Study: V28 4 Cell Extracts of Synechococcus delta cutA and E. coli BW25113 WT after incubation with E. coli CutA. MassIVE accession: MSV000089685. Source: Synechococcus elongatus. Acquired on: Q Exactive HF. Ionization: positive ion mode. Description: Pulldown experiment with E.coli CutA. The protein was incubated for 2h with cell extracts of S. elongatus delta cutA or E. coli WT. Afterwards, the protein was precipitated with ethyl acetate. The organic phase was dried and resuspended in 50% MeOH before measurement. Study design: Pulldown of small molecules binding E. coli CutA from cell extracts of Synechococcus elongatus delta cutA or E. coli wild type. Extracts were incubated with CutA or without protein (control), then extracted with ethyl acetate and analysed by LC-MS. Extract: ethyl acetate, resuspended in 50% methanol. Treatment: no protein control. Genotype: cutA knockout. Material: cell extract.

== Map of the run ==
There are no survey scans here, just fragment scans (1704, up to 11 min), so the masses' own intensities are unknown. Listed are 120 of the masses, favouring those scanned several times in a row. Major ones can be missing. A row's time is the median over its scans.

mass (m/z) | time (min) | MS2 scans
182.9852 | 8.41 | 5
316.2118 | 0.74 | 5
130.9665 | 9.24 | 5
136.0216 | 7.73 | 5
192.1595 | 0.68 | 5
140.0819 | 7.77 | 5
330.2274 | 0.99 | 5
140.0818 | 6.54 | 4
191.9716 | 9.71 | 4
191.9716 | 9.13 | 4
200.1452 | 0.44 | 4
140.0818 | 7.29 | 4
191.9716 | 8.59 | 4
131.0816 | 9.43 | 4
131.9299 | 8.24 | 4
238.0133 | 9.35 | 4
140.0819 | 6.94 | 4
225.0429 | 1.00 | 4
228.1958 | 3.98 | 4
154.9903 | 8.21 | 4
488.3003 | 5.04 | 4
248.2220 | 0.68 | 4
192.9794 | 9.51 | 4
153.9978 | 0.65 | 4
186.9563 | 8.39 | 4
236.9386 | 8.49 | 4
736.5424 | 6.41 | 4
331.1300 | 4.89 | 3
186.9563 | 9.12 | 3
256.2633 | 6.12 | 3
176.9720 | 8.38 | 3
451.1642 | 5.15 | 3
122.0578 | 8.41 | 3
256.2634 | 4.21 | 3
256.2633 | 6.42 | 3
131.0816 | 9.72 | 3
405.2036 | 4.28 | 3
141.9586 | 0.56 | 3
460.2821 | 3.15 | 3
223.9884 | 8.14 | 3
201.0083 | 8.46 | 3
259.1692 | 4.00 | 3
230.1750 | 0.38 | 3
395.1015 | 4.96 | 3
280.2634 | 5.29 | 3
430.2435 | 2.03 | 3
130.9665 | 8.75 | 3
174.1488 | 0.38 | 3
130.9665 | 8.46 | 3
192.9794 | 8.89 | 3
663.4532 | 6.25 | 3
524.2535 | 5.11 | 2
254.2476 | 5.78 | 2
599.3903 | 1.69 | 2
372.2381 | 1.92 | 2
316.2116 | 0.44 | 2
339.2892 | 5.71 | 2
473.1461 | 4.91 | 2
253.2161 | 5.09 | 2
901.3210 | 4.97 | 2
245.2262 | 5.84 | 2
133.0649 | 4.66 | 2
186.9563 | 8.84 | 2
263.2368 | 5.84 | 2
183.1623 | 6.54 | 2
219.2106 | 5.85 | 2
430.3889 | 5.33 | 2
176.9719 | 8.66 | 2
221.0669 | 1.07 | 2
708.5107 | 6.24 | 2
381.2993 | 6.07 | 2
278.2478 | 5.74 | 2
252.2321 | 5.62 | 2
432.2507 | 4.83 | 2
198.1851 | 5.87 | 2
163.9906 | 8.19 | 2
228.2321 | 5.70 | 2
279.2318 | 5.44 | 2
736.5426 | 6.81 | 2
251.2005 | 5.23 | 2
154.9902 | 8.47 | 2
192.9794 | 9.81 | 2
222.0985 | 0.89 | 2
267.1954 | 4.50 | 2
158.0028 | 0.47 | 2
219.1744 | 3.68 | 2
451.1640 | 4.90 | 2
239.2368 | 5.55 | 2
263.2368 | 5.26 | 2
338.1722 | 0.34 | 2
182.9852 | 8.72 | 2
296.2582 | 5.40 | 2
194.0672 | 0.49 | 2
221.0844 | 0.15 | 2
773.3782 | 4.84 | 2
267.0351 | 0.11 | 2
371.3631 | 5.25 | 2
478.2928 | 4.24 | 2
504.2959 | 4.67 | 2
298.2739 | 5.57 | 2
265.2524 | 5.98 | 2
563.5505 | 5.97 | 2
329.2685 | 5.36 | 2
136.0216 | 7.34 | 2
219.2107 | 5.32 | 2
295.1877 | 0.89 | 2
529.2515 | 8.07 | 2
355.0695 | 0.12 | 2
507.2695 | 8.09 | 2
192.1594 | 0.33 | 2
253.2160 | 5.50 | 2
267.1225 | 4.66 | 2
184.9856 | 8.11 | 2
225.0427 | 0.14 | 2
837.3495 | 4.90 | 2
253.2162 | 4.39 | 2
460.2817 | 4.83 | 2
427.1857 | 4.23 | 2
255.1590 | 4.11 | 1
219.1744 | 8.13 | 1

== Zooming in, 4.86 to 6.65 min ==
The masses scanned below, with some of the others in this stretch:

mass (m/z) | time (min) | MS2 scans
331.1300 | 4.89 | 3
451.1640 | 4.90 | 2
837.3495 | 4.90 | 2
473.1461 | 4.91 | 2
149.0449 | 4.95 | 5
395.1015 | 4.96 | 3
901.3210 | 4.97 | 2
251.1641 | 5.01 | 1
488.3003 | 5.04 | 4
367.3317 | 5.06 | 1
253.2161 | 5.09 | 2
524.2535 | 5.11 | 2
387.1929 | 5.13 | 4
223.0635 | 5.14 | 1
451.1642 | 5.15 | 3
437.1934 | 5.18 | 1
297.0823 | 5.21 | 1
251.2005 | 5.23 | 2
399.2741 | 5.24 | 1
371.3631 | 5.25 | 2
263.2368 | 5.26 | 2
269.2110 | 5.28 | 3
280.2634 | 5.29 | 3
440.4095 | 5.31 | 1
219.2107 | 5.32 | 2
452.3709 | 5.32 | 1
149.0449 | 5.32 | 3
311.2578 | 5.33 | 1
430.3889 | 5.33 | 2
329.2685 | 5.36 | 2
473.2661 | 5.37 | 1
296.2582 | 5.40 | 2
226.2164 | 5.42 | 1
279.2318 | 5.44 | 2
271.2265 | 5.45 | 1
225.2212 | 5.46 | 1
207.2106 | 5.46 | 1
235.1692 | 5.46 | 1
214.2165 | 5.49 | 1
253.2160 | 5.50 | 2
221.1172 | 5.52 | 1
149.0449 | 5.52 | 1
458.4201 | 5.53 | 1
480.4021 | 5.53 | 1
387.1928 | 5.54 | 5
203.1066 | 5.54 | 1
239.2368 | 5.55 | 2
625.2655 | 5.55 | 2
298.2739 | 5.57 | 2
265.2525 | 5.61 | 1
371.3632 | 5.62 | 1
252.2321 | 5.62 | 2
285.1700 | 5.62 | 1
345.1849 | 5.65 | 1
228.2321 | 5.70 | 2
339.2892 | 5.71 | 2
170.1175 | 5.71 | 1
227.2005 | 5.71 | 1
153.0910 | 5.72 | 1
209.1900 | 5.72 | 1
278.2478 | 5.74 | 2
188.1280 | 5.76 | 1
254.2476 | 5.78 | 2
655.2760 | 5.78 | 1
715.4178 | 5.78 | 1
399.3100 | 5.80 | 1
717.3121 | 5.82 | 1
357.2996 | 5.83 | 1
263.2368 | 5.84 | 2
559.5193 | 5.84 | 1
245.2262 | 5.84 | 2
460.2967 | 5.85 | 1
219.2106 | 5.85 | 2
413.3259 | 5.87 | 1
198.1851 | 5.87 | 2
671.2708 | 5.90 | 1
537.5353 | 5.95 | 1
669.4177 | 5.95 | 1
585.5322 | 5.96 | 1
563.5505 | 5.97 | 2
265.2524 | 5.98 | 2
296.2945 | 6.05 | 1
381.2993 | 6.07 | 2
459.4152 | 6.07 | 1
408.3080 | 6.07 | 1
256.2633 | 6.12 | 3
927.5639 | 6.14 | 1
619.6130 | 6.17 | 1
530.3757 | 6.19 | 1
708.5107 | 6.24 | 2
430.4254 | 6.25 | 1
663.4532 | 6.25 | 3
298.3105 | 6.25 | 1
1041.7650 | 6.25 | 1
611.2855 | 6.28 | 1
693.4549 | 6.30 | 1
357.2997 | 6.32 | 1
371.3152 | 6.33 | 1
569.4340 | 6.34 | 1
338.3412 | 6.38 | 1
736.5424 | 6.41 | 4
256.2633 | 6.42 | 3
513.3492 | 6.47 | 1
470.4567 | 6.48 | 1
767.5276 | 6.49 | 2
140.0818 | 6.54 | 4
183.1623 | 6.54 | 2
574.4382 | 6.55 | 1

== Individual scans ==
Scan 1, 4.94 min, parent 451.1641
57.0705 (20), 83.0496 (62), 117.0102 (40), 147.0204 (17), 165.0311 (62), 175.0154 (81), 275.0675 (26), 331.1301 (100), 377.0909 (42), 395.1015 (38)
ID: Ion formula probably C19H33O8P2+.
Annotated peaks: 57.0705 C4H9+; 83.0496 C5H7O+; 147.0204 C5H8O3P+; 165.0311 C5H10O4P+; 175.0154 C6H8O4P+

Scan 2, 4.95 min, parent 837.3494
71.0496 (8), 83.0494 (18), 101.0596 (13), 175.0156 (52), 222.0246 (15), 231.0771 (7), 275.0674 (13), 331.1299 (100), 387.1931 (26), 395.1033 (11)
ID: By mass alone: 101.0596 C5H9O2+, 83.0494 C5H7O+, 71.0496 C4H7O+. No formula scored well. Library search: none.

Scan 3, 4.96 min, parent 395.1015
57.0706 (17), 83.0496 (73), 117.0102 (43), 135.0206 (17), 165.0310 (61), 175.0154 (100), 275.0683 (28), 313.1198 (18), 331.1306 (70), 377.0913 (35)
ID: Neutral losses: H2O to 377.0913. By mass alone: 83.0496 C5H7O+. No formula scored well. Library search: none.

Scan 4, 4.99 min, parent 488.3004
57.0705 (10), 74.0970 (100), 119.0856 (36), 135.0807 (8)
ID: Formula candidates: C28H42NO6+, score 0.86. Under C28H42NO6+: assigned ions: 135.0807 C9H11O+, 119.0856 C9H11+, 74.0970 C4H12N+, 57.0705 C4H9+. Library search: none.

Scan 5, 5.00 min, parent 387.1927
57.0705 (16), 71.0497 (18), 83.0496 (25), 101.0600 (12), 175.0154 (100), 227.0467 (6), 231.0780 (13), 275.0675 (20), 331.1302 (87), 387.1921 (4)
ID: Ion formula probably C21H27N2O5+.
Annotated peaks: 57.0705 C4H9+; 71.0497 C4H7O+; 83.0496 C5H7O+; 101.0600 C5H9O2+; 227.0467 C12H7N2O3+ (loss of C9H20O2); 275.0675 C13H11N2O5+ (loss of C8H16); 331.1302 C17H19N2O5+ (loss of C4H8); 387.1921 C21H27N2O5+ (precursor)

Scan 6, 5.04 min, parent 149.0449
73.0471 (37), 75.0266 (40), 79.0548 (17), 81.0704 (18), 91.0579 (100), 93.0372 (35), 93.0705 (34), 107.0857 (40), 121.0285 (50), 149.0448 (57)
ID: By mass alone: 79.0548 C6H7+. No formula scored well. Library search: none.

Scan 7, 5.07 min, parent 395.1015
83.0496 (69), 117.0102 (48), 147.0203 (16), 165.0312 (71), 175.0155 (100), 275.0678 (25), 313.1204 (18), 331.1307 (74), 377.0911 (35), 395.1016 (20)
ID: Neutral losses: H2O to 377.0911. By mass alone: 83.0496 C5H7O+. No formula scored well. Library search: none.

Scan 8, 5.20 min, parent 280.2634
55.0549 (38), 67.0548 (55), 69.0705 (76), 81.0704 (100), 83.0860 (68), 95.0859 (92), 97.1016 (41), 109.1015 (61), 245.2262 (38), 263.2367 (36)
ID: A weak lead: FA 18:2 amide, C18H33NO, [M+H]+.
Annotated peaks: 55.0549 C4H7+; 67.0548 C5H7+; 69.0705 C5H9+; 81.0704 C6H9+ (loss of C12H25NO); 83.0860 C6H11+ (loss of C12H23NO); 95.0859 C7H11+ (loss of C11H23NO); 97.1016 C7H13+ (loss of C11H21NO); 109.1015 C8H13+ (loss of C10H21NO); 245.2262 C18H29+ (loss of H2O + NH3); 263.2367 C18H31O+ (loss of NH3)

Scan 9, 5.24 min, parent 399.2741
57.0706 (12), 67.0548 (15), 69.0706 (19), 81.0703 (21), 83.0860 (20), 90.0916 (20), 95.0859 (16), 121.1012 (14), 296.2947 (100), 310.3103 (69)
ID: Ion formula probably C22H39O6+. Some main peaks are unassigned, so the spectrum may be mixed.

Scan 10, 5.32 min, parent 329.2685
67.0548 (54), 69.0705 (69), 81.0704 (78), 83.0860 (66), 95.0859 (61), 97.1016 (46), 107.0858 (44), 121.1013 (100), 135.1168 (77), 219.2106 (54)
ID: Lipid MG 16:1 (C19H36O4, [M+H]+); chains and positions are not fixed.
Annotated peaks: 67.0548 C5H7+; 69.0705 C5H9+; 81.0704 C6H9+; 83.0860 C6H11+; 95.0859 C7H11+; 97.1016 C7H13+; 107.0858 C8H11+; 121.1013 C9H13+; 135.1168 C10H15+; 219.2106 C16H27+

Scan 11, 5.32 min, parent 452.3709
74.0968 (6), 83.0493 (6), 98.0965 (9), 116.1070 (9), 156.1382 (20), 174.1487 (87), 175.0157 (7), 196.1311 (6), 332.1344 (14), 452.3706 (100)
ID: Likely formula C25H51NO4 ([M+Na]+, ion C25H51NNaO4+). This ion alone may not settle the call.
Annotated peaks: 74.0968 C4H12N+; 83.0493 C5H7O+; 98.0965 C6H12N+; 116.1070 C6H14NO+; 156.1382 C9H18NO+; 174.1487 C9H20NO2+; 196.1311 C9H19NNaO2+; 452.3706 C25H51NNaO4+ (precursor)

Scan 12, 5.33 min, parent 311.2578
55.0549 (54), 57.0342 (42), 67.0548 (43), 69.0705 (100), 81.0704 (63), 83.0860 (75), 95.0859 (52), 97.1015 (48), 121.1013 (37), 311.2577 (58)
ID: Comes out with scan 10, and the two masses fit one molecule, C19H36O4, as [M+H]+ there and [M+H-H2O]+ here. The ion is then C19H35O3+.
Annotated peaks: 55.0549 C4H7+; 57.0342 C3H5O+; 67.0548 C5H7+; 69.0705 C5H9+; 81.0704 C6H9+; 83.0860 C6H11+; 95.0859 C7H11+; 97.1015 C7H13+; 121.1013 C9H13+ (loss of C10H22O3); 311.2577 C19H35O3+ (precursor)

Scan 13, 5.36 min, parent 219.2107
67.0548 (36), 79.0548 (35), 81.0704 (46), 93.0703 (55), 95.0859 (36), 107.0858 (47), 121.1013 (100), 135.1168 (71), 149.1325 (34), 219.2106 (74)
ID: Ion formula C16H27+; adduct and structure open.
Annotated peaks: 67.0548 C5H7+ (loss of C11H20); 79.0548 C6H7+ (loss of C10H20); 81.0704 C6H9+ (loss of C10H18); 93.0703 C7H9+ (loss of C9H18); 95.0859 C7H11+ (loss of C9H16); 107.0858 C8H11+ (loss of C8H16); 121.1013 C9H13+ (loss of C7H14); 135.1168 C10H15+ (loss of C6H12); 149.1325 C11H17+ (loss of C5H10); 219.2106 C16H27+ (precursor)

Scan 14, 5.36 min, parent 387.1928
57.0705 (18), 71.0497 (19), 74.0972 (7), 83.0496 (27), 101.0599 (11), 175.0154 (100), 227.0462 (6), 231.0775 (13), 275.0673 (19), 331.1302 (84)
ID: Ion formula probably C21H27N2O5+.
Annotated peaks: 57.0705 C4H9+; 71.0497 C4H7O+; 74.0972 C4H12N+; 83.0496 C5H7O+; 101.0599 C5H9O2+; 227.0462 C12H7N2O3+ (loss of C9H20O2); 231.0775 C12H11N2O3+ (loss of C9H16O2); 275.0673 C13H11N2O5+ (loss of C8H16); 331.1302 C17H19N2O5+ (loss of C4H8)

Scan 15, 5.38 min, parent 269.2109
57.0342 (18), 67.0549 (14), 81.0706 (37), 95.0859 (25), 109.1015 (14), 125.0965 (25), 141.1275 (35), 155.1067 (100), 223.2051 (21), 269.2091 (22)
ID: A weak lead: FA 16:2;O, C16H28O3, [M+H]+.
Annotated peaks: 57.0342 C3H5O+; 67.0549 C5H7+; 81.0706 C6H9+ (loss of C10H20O3); 95.0859 C7H11+ (loss of C9H18O3); 109.1015 C8H13+ (loss of C8H16O3); 125.0965 C8H13O+ (loss of C8H16O2); 141.1275 C9H17O+ (loss of C7H12O2); 155.1067 C9H15O2+ (loss of C7H14O); 269.2091 C16H29O3+ (precursor)

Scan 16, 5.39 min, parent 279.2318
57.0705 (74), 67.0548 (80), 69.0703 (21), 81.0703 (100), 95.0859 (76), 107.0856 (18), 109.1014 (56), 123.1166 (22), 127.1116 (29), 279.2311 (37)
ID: Ion formula C18H31O2+; adduct and structure open.
Annotated peaks: 57.0705 C4H9+; 67.0548 C5H7+; 69.0703 C5H9+; 81.0703 C6H9+ (loss of C12H22O2); 95.0859 C7H11+ (loss of C11H20O2); 107.0856 C8H11+ (loss of C10H20O2); 109.1014 C8H13+ (loss of C10H18O2); 123.1166 C9H15+ (loss of C9H16O2); 127.1116 C8H15O+ (loss of C10H16O); 279.2311 C18H31O2+ (precursor)

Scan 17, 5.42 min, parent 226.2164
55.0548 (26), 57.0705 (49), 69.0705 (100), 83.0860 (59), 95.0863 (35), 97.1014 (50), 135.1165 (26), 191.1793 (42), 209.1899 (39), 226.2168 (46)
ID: Ion formula C14H28NO+; adduct and structure open.
Annotated peaks: 55.0548 C4H7+ (loss of C10H21NO); 57.0705 C4H9+ (loss of C10H19NO); 69.0705 C5H9+ (loss of C9H19NO); 83.0860 C6H11+ (loss of C8H17NO); 95.0863 C7H11+ (loss of C7H17NO); 97.1014 C7H13+ (loss of C7H15NO); 191.1793 C14H23+ (loss of H2O + NH3); 209.1899 C14H25O+ (loss of NH3); 226.2168 C14H28NO+ (precursor)

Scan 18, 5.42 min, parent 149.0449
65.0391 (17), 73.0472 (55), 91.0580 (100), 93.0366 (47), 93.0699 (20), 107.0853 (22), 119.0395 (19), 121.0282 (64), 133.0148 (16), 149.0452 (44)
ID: No formula scored well. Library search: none.

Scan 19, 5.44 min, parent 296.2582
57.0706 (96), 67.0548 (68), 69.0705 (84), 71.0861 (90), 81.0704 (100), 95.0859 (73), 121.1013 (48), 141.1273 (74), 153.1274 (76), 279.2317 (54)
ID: Ion formula C18H34NO2+; adduct and structure open.
Annotated peaks: 57.0706 C4H9+; 67.0548 C5H7+; 69.0705 C5H9+; 71.0861 C5H11+; 81.0704 C6H9+; 95.0859 C7H11+; 121.1013 C9H13+ (loss of C9H21NO2); 141.1273 C9H17O+ (loss of C9H17NO); 153.1274 C10H17O+ (loss of C8H17NO); 279.2317 C18H31O2+ (loss of NH3)

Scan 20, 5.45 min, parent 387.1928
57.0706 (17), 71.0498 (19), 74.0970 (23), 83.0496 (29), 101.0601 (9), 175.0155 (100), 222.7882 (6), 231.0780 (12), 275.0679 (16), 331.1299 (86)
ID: Ion formula probably C21H27N2O5+.
Annotated peaks: 57.0706 C4H9+; 71.0498 C4H7O+; 74.0970 C4H12N+; 83.0496 C5H7O+; 101.0601 C5H9O2+; 275.0679 C13H11N2O5+ (loss of C8H16); 331.1299 C17H19N2O5+ (loss of C4H8)

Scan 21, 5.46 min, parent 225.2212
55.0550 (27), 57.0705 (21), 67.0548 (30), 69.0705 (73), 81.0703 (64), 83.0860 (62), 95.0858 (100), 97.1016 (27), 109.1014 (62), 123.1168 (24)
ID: Ion formula C15H29O+; adduct and structure open.
Annotated peaks: 55.0550 C4H7+ (loss of C11H22O); 57.0705 C4H9+ (loss of C11H20O); 67.0548 C5H7+ (loss of C10H22O); 69.0705 C5H9+ (loss of C10H20O); 81.0703 C6H9+ (loss of C9H20O); 83.0860 C6H11+ (loss of C9H18O); 95.0858 C7H11+ (loss of C8H18O); 97.1016 C7H13+ (loss of C8H16O); 109.1014 C8H13+ (loss of C7H16O); 123.1168 C9H15+ (loss of C6H14O)

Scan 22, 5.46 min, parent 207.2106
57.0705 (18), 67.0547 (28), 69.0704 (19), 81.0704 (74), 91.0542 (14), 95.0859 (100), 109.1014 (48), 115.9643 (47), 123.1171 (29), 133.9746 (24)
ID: Ion formula C15H27+; adduct and structure open.
Annotated peaks: 57.0705 C4H9+ (loss of C11H18); 67.0547 C5H7+ (loss of C10H20); 69.0704 C5H9+ (loss of C10H18); 81.0704 C6H9+ (loss of C9H18); 95.0859 C7H11+ (loss of C8H16); 109.1014 C8H13+ (loss of C7H14); 123.1171 C9H15+ (loss of C6H12)

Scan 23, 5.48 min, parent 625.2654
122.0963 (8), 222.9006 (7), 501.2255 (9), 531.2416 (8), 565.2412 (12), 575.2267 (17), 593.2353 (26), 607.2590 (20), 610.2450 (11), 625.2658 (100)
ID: Likely formula C35H36N4O7 ([M+H]+, ion C35H37N4O7+).

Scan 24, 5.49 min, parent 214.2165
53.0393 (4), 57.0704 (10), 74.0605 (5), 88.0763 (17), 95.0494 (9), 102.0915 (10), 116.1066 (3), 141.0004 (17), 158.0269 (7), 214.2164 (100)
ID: Likely formula C13H27NO ([M+H]+, ion C13H28NO+).
Ranked candidates for C13H27NO [M+H]+: Tridecanamide, CCCCCCCCCCCCC(N)=O, p=0.50; other, p=0.50
Annotated peaks: 53.0393 C4H5+; 57.0704 C4H9+ (loss of C9H19NO); 74.0605 C3H8NO+ (loss of C10H20); 88.0763 C4H10NO+ (loss of C9H18); 102.0915 C5H12NO+ (loss of C8H16); 116.1066 C6H14NO+ (loss of C7H14); 214.2164 C13H28NO+ (precursor)

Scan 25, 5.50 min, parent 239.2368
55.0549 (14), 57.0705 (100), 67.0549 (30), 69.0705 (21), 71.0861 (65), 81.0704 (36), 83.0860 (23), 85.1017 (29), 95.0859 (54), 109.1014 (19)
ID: Ion formula C16H31O+; adduct and structure open.
Annotated peaks: 55.0549 C4H7+ (loss of C12H24O); 57.0705 C4H9+ (loss of C12H22O); 67.0549 C5H7+ (loss of C11H24O); 69.0705 C5H9+ (loss of C11H22O); 71.0861 C5H11+ (loss of C11H20O); 81.0704 C6H9+ (loss of C10H22O); 83.0860 C6H11+ (loss of C10H20O); 85.1017 C6H13+ (loss of C10H18O); 95.0859 C7H11+ (loss of C9H20O); 109.1014 C8H13+ (loss of C8H18O)

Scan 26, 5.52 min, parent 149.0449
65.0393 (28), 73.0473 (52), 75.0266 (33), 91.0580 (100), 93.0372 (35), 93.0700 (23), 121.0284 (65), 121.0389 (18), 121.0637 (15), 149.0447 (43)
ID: No formula scored well. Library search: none.

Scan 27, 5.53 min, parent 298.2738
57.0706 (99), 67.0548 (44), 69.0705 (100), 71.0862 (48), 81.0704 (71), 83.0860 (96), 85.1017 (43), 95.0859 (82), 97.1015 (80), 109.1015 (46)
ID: Ion formula C18H36NO2+; adduct and structure open.
Annotated peaks: 57.0706 C4H9+; 67.0548 C5H7+; 69.0705 C5H9+; 71.0862 C5H11+; 81.0704 C6H9+; 83.0860 C6H11+; 85.1017 C6H13+; 95.0859 C7H11+; 97.1015 C7H13+; 109.1015 C8H13+ (loss of C10H23NO2)

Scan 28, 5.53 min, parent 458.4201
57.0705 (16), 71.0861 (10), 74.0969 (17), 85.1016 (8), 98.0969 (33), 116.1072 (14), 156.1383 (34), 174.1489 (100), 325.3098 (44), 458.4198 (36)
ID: Ion formula C27H56NO4+; adduct and structure open.
Annotated peaks: 57.0705 C4H9+; 71.0861 C5H11+; 74.0969 C4H12N+; 85.1016 C6H13+; 98.0969 C6H12N+; 116.1072 C6H14NO+; 156.1383 C9H18NO+; 174.1489 C9H20NO2+; 458.4198 C27H56NO4+ (precursor)

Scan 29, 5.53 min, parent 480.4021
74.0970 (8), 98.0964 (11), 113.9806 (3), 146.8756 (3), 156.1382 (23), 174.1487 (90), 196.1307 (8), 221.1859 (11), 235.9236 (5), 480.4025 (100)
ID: Ion formula C27H55NNaO4+; adduct and structure open. This ion alone may not settle the call.
Annotated peaks: 74.0970 C4H12N+; 98.0964 C6H12N+; 156.1382 C9H18NO+; 174.1487 C9H20NO2+; 196.1307 C9H19NNaO2+; 480.4025 C27H55NNaO4+ (precursor)

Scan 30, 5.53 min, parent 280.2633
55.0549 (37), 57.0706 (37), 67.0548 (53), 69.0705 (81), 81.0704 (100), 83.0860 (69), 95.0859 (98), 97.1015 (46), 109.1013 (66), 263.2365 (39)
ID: A weak lead: FA 18:2 amide, C18H33NO, [M+H]+.
Annotated peaks: 55.0549 C4H7+; 57.0706 C4H9+; 67.0548 C5H7+; 69.0705 C5H9+; 81.0704 C6H9+ (loss of C12H25NO); 83.0860 C6H11+ (loss of C12H23NO); 95.0859 C7H11+ (loss of C11H23NO); 97.1015 C7H13+ (loss of C11H21NO); 109.1013 C8H13+ (loss of C10H21NO)

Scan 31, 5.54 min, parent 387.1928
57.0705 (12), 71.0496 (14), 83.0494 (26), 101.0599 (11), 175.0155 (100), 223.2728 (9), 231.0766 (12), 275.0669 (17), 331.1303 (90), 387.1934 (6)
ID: Ion formula probably C21H27N2O5+.
Annotated peaks: 57.0705 C4H9+; 71.0496 C4H7O+; 83.0494 C5H7O+; 101.0599 C5H9O2+; 231.0766 C12H11N2O3+ (loss of C9H16O2); 275.0669 C13H11N2O5+ (loss of C8H16); 331.1303 C17H19N2O5+ (loss of C4H8); 387.1934 C21H27N2O5+ (precursor)

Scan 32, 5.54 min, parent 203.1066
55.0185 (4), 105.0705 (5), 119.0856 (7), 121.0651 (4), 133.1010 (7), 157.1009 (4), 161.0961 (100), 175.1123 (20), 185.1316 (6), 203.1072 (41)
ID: Ion formula C13H15O2+; adduct and structure open.
Annotated peaks: 55.0185 C3H3O+ (loss of C10H12O); 105.0705 C8H9+ (loss of C5H6O2); 119.0856 C9H11+ (loss of C4H4O2); 121.0651 C8H9O+ (loss of C5H6O); 133.1010 C10H13+ (loss of C3H2O2); 157.1009 C12H13+ (loss of CH2O2); 161.0961 C11H13O+ (loss of C2H2O); 175.1123 C12H15O+ (loss of CO); 203.1072 C13H15O2+ (precursor)

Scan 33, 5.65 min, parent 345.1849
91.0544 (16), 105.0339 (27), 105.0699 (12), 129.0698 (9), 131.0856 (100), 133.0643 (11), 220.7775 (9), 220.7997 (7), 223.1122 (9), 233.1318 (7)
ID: Ion formula probably C24H25O2+.
Annotated peaks: 91.0544 C7H7+; 105.0339 C7H5O+; 105.0699 C8H9+; 129.0698 C10H9+; 131.0856 C10H11+; 133.0643 C9H9O+; 223.1122 C16H15O+ (loss of C8H10O)

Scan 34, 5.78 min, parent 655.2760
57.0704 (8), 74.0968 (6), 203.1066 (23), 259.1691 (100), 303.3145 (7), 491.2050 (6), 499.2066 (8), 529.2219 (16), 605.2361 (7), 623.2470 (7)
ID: Ion formula probably C36H39N4O8+.
Annotated peaks: 57.0704 C4H9+; 74.0968 C4H12N+; 203.1066 C13H15O2+; 259.1691 C17H23O2+

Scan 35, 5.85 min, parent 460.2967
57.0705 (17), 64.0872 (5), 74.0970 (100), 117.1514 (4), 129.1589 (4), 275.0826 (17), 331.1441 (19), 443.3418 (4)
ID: By mass alone: 74.0970 C4H12N+, 57.0705 C4H9+. Formula candidates: C29H38N3O2+, score 0.09. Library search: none.

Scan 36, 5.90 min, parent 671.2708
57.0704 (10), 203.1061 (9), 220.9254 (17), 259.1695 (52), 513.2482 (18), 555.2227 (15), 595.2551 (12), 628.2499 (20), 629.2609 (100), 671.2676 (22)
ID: Neutral losses: C2H2O to 629.2609. By mass alone: 57.0704 C4H9+. No formula scored well. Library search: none.

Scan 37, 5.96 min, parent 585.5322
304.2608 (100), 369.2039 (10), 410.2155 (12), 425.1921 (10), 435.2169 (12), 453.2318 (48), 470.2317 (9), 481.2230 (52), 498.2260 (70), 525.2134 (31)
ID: Ion formula C36H70N2NaO2+; adduct and structure open. This ion alone may not settle the call. Some main peaks are unassigned, so the spectrum may be mixed.

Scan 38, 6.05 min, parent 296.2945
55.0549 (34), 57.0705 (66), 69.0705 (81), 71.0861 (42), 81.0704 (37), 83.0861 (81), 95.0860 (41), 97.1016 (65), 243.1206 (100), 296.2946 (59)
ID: Ion formula C19H38NO+; adduct and structure open.
Annotated peaks: 55.0549 C4H7+; 57.0705 C4H9+; 69.0705 C5H9+; 71.0861 C5H11+; 81.0704 C6H9+; 83.0861 C6H11+; 95.0860 C7H11+; 97.1016 C7H13+ (loss of C12H25NO); 296.2946 C19H38NO+ (precursor)

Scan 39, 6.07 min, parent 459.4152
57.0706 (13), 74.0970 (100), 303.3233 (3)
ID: By mass alone: 74.0970 C4H12N+. Formula candidates: C26H55N2O4+, score 0.12. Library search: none.

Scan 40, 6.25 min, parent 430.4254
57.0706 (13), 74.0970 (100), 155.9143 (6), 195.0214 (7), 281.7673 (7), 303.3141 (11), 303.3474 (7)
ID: By mass alone: 74.0970 C4H12N+. Formula candidates: C26H56NO3+, score 0.46. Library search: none.

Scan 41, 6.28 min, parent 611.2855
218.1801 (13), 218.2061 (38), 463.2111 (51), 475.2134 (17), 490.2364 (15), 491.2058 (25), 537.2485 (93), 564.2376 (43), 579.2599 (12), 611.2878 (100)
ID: Likely formula C35H38N4O6 ([M+H]+, ion C35H39N4O6+).
Ranked candidates for C35H38N4O6 [M+H]+: CCC1c2cc3[nH]c4c(c3C)C(=O)C(C(=O)OC)c4c3nc(cc4[nH]c(cc(n2)C1C)c(C(C)=O)c4C)C(C)C3CCC(=O)O, p=0.41; CCc1c(C=O)c2[nH]c1=Cc1[nH]c3c(c1C)C(=O)C(C(=O)OC)C3=C1NC(=Cc3[nH]c(c(C)c3C)C=2)C(C)C1CCC(=O)OC, p=0.07; CCc1c(C)c2[nH]c1=Cc1[nH]c3c(c1C)C(=O)C(C(=O)OC)C3=C1NC(=Cc3[nH]c(c(C=O)c3C)C=2)C(C)C1CCC(=O)OC, p=0.04; CCc1c2[nH]c(c1C)C=C1NC(=C3c4[nH]c(c(C)c4C(=O)C3C(=O)OC)C=c3[nH]c(c(C=O)c3CC)=C2)C(CCC(=O)O)C1C, p=0.04; other, p=0.44
Annotated peaks: 463.2111 C26H29N3O5+•; 491.2058 C27H29N3O6+•; 564.2376 C33H32N4O5+•; 579.2599 C34H35N4O5+ (loss of CH4O); 611.2878 C35H39N4O6+ (precursor)

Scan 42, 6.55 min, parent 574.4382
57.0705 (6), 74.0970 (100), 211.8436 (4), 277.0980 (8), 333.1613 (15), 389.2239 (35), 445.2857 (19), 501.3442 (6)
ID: By mass alone: 74.0970 C4H12N+, 57.0705 C4H9+. No formula scored well. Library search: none.

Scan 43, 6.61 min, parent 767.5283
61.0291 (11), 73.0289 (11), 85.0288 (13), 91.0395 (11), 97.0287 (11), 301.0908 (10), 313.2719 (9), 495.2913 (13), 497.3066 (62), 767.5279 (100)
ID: By mass alone: 97.0287 C5H5O2+, 91.0395 C3H7O3+, 85.0288 C4H5O2+, 73.0289 C3H5O2+. No formula scored well. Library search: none.

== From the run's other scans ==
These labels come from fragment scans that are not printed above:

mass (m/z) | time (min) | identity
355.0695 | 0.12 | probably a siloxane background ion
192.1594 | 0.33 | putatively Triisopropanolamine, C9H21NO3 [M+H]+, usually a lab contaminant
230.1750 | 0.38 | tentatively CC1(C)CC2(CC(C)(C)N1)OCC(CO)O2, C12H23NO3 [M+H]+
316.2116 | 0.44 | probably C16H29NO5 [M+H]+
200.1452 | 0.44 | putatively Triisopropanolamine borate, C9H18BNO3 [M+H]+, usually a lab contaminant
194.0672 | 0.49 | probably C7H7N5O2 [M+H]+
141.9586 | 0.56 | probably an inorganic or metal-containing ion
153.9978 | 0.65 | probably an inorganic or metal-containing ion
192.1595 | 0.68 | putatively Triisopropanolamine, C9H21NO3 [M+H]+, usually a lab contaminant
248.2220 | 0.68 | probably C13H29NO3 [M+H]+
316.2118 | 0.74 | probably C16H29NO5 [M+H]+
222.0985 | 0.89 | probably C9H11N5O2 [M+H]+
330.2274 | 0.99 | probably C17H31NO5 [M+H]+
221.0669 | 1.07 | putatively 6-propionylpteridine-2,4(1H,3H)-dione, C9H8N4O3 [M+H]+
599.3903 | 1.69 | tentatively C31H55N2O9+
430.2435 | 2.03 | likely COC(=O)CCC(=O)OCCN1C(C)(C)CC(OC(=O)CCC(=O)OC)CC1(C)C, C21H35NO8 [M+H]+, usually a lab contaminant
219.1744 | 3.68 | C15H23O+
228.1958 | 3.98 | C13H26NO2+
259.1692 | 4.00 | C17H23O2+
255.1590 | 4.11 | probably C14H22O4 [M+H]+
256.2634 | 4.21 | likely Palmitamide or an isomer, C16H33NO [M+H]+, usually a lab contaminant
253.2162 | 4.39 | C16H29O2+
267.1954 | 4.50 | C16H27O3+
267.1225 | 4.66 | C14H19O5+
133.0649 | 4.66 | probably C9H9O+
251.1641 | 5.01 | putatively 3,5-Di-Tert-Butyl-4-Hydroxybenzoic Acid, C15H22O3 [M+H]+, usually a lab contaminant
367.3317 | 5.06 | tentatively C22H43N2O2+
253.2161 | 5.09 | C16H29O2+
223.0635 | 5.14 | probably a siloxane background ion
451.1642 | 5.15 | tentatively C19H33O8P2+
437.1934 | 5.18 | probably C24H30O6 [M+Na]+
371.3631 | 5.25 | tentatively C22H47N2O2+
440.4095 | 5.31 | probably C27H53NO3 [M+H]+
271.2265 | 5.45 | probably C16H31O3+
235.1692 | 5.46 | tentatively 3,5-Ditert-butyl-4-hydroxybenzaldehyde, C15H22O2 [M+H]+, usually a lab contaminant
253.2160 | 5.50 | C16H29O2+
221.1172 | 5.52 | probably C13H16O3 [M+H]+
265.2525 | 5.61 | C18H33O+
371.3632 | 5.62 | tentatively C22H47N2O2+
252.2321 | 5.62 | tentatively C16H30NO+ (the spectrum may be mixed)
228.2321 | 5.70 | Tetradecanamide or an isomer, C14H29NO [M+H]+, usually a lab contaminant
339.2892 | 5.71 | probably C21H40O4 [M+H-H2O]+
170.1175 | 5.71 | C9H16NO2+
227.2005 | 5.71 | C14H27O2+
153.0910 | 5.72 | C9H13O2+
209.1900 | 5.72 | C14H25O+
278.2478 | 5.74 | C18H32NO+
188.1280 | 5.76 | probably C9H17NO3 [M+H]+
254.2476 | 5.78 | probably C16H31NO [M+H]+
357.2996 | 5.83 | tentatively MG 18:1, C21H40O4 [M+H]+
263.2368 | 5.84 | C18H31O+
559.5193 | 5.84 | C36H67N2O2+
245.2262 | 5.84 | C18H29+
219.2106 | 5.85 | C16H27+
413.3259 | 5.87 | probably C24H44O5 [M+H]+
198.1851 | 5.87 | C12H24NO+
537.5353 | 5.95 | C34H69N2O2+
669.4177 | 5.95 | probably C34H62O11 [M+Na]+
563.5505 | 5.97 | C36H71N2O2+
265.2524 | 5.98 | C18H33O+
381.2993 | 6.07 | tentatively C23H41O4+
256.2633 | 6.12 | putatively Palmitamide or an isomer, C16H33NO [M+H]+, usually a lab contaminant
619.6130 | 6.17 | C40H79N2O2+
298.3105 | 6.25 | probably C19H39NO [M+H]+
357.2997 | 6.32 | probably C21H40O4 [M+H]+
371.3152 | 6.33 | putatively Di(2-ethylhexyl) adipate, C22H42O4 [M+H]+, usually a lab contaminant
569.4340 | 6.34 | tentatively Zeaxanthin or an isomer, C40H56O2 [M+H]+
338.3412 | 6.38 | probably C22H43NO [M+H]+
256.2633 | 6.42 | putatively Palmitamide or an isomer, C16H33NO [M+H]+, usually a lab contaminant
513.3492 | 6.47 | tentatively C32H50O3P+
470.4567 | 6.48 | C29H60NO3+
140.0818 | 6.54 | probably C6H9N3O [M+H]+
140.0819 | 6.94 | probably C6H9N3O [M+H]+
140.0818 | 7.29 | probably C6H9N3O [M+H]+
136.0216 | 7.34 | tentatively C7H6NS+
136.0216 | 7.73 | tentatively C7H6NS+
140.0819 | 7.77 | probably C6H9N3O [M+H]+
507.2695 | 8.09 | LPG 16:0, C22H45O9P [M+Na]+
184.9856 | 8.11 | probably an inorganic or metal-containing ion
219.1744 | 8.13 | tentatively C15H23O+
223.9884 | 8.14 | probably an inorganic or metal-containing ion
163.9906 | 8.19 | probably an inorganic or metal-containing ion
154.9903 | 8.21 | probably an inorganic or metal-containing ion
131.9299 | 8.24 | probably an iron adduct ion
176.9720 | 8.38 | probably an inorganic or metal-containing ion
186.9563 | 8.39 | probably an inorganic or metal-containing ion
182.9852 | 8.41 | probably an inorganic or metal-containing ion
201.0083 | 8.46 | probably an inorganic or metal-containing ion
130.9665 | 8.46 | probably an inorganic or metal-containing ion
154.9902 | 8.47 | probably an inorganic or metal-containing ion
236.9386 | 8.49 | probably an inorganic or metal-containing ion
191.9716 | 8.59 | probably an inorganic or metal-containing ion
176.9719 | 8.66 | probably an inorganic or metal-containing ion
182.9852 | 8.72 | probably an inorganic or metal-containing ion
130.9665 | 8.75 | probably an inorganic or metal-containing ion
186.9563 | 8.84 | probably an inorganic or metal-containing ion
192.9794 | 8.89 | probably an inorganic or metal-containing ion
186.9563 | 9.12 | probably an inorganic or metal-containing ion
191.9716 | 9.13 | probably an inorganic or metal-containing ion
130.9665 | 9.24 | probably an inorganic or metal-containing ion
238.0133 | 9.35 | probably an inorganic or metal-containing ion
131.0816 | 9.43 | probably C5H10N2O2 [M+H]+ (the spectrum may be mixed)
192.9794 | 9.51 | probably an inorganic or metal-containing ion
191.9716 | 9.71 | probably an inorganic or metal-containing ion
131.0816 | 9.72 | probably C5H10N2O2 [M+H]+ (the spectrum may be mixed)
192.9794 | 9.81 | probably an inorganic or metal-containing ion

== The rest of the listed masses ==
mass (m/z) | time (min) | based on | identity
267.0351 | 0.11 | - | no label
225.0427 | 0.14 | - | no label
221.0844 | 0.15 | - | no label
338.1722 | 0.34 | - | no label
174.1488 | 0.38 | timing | probably [M+H-H2O]+ of the molecule that gives 192.1594 (putatively Triisopropanolamine), usually a lab contaminant
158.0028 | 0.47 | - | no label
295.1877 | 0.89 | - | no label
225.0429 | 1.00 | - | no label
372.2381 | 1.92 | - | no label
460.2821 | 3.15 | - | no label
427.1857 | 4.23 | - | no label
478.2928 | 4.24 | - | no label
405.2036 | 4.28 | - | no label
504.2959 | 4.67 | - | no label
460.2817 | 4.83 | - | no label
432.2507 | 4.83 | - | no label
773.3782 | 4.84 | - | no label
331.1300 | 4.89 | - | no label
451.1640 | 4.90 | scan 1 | tentatively C19H33O8P2+
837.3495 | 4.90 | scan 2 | no label
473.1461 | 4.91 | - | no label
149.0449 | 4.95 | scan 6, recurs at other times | no label (perhaps background, or a peak's tail)
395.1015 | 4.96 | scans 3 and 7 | no label
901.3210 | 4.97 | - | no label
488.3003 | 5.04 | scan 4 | no label
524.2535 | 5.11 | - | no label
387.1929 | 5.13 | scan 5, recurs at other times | tentatively C21H27N2O5+ (perhaps background, or a peak's tail)
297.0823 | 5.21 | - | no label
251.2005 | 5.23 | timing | probably [M+H-H2O]+ of the molecule that gives 269.2110 (tentatively FA 16:2;O)
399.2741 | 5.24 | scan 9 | tentatively C22H39O6+ (the spectrum may be mixed)
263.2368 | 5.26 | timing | probably [M+H-NH3]+ of the molecule that gives 280.2634 (tentatively FA 18:2 amide)
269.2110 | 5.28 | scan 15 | tentatively FA 16:2;O, C16H28O3 [M+H]+
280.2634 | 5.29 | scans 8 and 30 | tentatively FA 18:2 amide, C18H33NO [M+H]+
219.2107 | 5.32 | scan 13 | C16H27+
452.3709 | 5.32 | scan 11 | probably C25H51NO4 [M+Na]+
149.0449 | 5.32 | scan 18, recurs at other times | no label (perhaps background, or a peak's tail)
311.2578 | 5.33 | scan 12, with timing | probably [M+H-H2O]+ of the molecule that gives 329.2685 (MG 16:1)
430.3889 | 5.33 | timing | probably [M+H]+ of the molecule that gives 452.3709 (C25H51NO4)
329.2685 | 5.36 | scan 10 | MG 16:1, C19H36O4 [M+H]+
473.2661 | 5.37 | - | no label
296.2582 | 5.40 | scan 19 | C18H34NO2+
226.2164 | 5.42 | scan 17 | C14H28NO+
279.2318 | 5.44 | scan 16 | C18H31O2+
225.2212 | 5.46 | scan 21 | C15H29O+
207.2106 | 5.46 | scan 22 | C15H27+
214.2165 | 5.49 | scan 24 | probably C13H27NO [M+H]+
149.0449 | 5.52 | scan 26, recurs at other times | no label (perhaps background, or a peak's tail)
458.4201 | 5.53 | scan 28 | C27H56NO4+
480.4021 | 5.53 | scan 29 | probably C27H55NNaO4+
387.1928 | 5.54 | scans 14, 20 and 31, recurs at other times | tentatively C21H27N2O5+ (perhaps background, or a peak's tail)
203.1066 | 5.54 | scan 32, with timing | probably [M+H-H2O]+ of the molecule that gives 221.1172 (C13H16O3)
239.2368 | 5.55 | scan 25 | C16H31O+
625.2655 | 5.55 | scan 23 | probably C35H36N4O7 [M+H]+
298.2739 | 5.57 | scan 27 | C18H36NO2+
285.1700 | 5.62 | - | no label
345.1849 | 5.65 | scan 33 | tentatively C24H25O2+
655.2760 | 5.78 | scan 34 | tentatively C36H39N4O8+
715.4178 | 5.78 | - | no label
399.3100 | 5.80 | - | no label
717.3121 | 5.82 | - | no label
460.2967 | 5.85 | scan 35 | no label
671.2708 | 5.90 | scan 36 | no label
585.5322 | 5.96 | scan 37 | probably C36H70N2NaO2+ (the spectrum may be mixed)
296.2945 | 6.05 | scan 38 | C19H38NO+
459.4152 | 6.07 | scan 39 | no label
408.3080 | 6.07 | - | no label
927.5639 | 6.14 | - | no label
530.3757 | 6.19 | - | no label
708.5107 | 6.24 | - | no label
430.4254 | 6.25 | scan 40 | no label
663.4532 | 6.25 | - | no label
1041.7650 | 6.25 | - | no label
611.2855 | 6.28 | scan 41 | probably C35H38N4O6 [M+H]+
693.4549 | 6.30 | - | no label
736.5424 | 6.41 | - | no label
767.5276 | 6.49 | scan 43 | no label
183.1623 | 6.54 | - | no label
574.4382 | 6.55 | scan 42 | no label
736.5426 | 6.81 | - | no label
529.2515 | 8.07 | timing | probably [M+2Na-H]+ of the molecule that gives 507.2695 (LPG 16:0)
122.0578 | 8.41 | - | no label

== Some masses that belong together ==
- At 0.33 min, 2 masses probably come from one molecule, putatively Triisopropanolamine (C9H21NO3), usually a lab contaminant: 192.1594 [M+H]+ and 174.1488 [M+H-H2O]+.
- At 5.28 min, 2 masses probably come from one molecule, tentatively FA 16:2;O (C16H28O3): 269.2110 [M+H]+ and 251.2005 [M+H-H2O]+.
- At 5.29 min, 2 masses probably come from one molecule, tentatively FA 18:2 amide (C18H33NO): 280.2634 [M+H]+ and 263.2368 [M+H-NH3]+.
- At 5.32 min, 2 masses probably come from one molecule, C25H51NO4: 452.3709 [M+Na]+ and 430.3889 [M+H]+.
- At 5.36 min, 2 masses probably come from one molecule, MG 16:1 (C19H36O4): 329.2685 [M+H]+ and 311.2578 [M+H-H2O]+.
- At 5.52 min, 2 masses probably come from one molecule, C13H16O3: 221.1172 [M+H]+ and 203.1066 [M+H-H2O]+.
- At 8.09 min, 2 masses probably come from one molecule, LPG 16:0 (C22H45O9P): 507.2695 [M+Na]+ and 529.2515 [M+2Na-H]+.